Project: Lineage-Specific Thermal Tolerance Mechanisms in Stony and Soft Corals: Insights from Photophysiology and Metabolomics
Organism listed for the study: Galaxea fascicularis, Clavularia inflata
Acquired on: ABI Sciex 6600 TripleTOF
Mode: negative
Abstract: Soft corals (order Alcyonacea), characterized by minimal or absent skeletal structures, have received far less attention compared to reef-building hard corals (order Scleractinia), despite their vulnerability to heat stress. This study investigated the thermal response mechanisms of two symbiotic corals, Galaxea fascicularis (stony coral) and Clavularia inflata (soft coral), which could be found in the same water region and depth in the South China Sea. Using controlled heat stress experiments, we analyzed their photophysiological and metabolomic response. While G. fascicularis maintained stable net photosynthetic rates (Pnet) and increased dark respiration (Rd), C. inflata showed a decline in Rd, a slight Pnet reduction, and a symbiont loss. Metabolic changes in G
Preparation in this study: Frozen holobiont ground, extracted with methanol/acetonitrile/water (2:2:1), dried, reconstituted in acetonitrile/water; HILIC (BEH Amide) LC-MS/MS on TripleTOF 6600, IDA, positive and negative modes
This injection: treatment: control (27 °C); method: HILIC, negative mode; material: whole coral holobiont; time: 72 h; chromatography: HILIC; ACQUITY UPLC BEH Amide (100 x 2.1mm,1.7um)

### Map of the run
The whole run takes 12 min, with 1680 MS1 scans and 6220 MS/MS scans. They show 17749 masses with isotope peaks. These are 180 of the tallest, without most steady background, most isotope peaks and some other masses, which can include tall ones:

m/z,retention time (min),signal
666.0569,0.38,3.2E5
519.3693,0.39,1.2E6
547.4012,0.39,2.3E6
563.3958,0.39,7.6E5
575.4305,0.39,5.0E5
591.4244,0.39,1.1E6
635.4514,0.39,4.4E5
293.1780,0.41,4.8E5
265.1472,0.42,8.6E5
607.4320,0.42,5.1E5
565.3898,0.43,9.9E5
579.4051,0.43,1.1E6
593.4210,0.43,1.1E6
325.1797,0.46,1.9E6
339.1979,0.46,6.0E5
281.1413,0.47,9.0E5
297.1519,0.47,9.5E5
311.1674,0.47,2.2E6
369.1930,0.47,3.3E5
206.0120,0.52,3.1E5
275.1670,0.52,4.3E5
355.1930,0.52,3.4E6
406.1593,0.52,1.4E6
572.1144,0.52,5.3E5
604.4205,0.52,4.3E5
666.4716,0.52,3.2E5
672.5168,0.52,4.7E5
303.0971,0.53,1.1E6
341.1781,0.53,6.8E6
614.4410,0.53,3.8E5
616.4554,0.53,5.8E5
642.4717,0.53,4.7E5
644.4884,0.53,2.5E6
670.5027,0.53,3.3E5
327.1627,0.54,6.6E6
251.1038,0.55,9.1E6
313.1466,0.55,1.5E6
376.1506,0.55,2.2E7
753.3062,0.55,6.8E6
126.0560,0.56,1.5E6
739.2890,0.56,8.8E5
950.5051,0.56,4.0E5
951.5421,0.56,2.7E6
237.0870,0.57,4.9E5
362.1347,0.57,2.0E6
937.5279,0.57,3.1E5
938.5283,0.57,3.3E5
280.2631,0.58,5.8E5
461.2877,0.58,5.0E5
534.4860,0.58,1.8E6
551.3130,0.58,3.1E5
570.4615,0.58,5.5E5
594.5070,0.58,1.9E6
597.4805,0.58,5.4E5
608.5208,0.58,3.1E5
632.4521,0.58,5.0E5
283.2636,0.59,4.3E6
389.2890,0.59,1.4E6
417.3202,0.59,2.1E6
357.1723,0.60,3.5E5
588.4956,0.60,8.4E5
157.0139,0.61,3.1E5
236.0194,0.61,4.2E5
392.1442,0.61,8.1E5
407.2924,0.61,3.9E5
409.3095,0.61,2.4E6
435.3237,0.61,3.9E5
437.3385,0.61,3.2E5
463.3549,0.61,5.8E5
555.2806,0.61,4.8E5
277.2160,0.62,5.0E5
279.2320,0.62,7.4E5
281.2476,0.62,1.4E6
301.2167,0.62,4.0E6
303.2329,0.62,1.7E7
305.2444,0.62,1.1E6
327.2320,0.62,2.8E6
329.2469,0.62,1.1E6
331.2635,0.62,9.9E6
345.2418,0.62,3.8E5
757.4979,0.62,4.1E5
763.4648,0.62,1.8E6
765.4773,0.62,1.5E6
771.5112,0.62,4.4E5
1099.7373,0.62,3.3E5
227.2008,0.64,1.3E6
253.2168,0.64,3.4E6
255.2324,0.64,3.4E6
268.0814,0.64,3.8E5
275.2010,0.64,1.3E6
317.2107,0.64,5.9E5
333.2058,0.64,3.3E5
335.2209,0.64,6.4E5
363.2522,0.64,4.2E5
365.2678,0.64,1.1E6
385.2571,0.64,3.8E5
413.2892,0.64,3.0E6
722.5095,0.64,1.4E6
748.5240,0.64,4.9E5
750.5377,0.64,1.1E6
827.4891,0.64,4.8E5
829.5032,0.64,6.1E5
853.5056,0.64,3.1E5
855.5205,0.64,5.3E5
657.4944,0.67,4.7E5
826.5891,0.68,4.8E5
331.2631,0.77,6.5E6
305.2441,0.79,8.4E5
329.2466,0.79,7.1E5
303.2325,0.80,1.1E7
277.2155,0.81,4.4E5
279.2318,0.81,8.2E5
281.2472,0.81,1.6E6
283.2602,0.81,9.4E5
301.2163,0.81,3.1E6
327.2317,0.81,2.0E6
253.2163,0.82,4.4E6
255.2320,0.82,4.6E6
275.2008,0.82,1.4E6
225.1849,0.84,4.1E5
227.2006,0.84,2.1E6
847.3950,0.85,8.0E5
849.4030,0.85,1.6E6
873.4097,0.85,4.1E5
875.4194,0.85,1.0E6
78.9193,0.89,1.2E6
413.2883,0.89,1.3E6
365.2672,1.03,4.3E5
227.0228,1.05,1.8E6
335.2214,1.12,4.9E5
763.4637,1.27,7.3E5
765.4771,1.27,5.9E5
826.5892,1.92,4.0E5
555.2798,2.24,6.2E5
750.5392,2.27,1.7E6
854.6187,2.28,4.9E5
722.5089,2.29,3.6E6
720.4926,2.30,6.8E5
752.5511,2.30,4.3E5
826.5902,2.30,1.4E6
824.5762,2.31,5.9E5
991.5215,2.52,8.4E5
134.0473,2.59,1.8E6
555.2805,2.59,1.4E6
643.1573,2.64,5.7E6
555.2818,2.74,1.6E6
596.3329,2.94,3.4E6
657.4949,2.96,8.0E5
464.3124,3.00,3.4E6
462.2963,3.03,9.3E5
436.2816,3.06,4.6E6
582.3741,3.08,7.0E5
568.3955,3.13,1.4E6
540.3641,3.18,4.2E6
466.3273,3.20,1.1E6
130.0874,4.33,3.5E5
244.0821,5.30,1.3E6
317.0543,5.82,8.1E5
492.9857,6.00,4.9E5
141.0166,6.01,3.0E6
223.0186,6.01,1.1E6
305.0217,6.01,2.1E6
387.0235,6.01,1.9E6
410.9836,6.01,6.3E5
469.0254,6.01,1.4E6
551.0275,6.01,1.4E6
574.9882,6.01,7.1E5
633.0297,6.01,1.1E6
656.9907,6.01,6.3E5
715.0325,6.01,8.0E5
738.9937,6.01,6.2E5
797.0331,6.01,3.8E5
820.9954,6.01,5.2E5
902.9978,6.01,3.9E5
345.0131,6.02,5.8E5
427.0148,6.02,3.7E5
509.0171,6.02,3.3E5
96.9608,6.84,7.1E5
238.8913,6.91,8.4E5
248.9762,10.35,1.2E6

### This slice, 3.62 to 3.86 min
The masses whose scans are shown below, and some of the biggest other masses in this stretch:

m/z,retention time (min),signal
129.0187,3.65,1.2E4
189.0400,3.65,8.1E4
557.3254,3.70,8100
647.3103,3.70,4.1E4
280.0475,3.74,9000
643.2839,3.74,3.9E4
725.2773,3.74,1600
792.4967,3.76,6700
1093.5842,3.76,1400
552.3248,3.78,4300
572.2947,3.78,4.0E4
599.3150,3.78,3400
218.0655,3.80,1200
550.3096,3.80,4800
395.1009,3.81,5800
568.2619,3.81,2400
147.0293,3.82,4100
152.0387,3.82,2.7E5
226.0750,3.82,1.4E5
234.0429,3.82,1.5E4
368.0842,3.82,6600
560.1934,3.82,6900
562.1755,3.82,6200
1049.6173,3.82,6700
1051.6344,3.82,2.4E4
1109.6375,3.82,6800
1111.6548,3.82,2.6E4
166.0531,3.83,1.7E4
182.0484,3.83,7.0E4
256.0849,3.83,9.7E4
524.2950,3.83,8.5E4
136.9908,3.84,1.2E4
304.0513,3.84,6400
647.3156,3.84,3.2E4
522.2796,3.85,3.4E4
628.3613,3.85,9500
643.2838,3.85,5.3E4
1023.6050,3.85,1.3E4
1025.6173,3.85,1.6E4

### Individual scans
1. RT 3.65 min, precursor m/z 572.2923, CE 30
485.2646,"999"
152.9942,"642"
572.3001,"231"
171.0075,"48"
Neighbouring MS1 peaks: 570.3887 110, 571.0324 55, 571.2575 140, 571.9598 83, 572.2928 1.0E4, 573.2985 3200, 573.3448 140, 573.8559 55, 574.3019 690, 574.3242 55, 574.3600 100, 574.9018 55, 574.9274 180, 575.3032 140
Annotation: Tentatively the lipid LPS 22:4 (C28H48NO9P, [M-H]-). (p = 0.55)

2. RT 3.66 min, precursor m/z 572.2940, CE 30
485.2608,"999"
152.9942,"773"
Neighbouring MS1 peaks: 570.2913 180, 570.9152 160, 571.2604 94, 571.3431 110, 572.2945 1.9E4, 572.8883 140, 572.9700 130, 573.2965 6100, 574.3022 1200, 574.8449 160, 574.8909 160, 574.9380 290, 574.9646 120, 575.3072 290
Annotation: Composition C28H47NO9P-; not identified further.

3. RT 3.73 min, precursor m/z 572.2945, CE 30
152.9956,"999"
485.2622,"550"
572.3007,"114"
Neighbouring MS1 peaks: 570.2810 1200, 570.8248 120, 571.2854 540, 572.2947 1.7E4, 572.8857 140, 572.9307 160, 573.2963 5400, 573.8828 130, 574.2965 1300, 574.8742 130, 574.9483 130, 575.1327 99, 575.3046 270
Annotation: Tentatively the lipid LPS 22:4 (C28H48NO9P, [M-H]-). (p = 0.55)

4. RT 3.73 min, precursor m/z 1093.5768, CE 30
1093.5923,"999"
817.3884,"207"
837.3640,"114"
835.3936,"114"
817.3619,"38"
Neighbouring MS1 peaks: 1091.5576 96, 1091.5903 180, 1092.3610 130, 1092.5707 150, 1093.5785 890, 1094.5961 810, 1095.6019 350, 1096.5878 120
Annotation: Fragments: 837.3640 C34H61O23-, 835.3936 C39H63O19-, 817.3619 C35H61O21-. Best ion formula, uncertain: C53H89O23-. (p = 0.51)

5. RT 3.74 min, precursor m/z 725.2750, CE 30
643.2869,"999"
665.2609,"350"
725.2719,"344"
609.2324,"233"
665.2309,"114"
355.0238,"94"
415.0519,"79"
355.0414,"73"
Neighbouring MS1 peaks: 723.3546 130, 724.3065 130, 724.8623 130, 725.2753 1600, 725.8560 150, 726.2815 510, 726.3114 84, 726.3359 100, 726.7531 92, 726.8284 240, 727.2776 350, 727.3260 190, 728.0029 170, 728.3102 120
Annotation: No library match. Ranked ion formulas (unconfirmed): C31H49O19- 0.21; C33H45N2O16- 0.17. Precursor loses C2H4O2 to 665.2609.

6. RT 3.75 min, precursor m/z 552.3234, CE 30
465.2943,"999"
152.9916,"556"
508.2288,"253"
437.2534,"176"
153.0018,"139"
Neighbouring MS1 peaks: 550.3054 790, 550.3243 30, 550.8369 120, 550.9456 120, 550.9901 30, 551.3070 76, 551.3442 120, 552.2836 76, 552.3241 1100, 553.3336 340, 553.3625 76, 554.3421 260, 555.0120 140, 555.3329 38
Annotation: Best ion formula, uncertain: C26H49NO9P-. What was isolated is the M+2 isotope of that ion.

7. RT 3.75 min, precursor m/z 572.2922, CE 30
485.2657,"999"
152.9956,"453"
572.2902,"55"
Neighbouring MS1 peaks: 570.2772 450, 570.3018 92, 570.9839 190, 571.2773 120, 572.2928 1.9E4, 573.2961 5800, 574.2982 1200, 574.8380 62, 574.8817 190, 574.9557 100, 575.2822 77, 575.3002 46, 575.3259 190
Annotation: Tentatively the lipid LPS 22:4 (C28H48NO9P, [M-H]-). (p = 0.55)

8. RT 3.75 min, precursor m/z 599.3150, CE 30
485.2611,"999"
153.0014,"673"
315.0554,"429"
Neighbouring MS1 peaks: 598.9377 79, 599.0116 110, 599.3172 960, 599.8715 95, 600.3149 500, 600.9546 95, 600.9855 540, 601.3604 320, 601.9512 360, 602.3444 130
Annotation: Best ion formula, uncertain: C27H52O12P-. This scan alone may not settle the call.

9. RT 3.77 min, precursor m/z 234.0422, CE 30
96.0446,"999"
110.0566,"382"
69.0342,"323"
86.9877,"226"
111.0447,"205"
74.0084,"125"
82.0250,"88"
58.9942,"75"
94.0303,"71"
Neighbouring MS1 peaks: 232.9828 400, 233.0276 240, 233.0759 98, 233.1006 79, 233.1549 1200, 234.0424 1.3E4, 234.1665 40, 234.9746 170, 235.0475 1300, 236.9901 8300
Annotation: Likely formula C8H13NO5S ([M-H]-, ion C8H12NO5S-). This scan alone may not settle the call. (p = 0.82)

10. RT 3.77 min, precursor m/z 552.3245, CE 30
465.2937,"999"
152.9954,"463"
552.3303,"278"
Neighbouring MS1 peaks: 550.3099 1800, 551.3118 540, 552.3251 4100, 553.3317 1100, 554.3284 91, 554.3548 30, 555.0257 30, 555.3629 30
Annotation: Best ion formula, uncertain: C26H49NO9P-. What was isolated is the M+2 isotope of that ion.

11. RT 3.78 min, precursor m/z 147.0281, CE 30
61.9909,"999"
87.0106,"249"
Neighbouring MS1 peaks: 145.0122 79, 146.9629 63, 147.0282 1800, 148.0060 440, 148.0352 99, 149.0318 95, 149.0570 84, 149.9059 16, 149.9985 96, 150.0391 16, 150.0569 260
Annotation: Best ion formula, uncertain: C5H7O5-. This scan alone may not settle the call. Some main peaks are unassigned, so the spectrum may be mixed.

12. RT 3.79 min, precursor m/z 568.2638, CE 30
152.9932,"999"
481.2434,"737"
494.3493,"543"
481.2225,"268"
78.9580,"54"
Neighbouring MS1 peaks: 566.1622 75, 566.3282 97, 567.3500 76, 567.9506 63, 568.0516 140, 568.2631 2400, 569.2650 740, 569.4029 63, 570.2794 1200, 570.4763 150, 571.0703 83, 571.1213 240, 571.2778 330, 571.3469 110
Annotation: Composition C28H43NO9P-; not identified further. This scan alone may not settle the call. Some main peaks are unassigned, so the spectrum may be mixed.

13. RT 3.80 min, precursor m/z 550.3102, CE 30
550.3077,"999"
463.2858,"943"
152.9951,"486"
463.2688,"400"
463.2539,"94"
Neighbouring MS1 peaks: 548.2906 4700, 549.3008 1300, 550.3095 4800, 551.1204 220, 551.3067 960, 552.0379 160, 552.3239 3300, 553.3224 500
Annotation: Probably LPS 20:1, C26H50NO9P, as [M-H]-. (p = 0.82)

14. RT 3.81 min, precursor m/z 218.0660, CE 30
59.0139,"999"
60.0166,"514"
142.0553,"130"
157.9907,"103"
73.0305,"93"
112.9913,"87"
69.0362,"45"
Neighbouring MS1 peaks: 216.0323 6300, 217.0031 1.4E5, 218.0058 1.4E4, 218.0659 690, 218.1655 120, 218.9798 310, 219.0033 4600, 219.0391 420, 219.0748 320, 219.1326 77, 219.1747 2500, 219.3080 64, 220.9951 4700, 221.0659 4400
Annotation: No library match. No confident formula. Small ions: 73.0305 C3H5O2-, 59.0139 C2H3O2-. The spectrum may be mixed.

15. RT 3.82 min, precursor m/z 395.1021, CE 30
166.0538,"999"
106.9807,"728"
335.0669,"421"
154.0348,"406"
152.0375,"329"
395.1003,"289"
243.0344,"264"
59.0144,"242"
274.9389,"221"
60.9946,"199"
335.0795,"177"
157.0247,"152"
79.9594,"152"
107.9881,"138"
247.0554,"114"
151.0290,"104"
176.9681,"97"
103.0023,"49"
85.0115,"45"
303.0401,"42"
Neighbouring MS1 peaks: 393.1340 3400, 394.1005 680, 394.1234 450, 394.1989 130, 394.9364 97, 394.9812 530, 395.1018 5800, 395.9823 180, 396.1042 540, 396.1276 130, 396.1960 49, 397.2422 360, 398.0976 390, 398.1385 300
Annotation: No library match. Ranked ion formulas (unconfirmed): C16H19N4O6S- 0.13. Precursor loses C2H4O2 to 335.0795. Small ions: 59.0144 C2H3O2-.

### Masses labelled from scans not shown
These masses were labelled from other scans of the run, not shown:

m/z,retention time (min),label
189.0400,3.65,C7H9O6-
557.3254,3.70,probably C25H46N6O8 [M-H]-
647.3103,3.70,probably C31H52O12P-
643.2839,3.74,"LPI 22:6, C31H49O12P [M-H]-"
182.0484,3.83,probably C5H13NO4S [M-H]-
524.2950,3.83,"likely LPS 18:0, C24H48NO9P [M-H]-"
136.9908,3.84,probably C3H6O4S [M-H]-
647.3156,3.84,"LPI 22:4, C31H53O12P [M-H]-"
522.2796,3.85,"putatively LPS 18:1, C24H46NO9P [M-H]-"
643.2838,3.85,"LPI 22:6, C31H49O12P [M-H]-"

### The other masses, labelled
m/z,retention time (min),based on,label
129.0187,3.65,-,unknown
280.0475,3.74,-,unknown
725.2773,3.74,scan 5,unknown
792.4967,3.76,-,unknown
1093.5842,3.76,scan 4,tentatively C53H89O23-
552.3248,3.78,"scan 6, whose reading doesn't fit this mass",unknown
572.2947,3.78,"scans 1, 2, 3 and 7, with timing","tentatively LPS 22:4, C28H48NO9P [M-H]-, though it may just be [M+Na-2H]- of the molecule that gives 550.3096 (likely LPS 20:1)"
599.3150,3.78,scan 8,tentatively C27H52O12P-
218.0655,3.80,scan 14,unknown
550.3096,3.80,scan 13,"likely LPS 20:1, C26H50NO9P [M-H]-"
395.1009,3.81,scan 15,unknown
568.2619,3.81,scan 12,probably C28H43NO9P- (the spectrum may be mixed)
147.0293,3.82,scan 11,tentatively C5H7O5- (the spectrum may be mixed)
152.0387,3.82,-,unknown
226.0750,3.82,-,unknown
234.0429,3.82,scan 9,probably C8H13NO5S [M-H]-
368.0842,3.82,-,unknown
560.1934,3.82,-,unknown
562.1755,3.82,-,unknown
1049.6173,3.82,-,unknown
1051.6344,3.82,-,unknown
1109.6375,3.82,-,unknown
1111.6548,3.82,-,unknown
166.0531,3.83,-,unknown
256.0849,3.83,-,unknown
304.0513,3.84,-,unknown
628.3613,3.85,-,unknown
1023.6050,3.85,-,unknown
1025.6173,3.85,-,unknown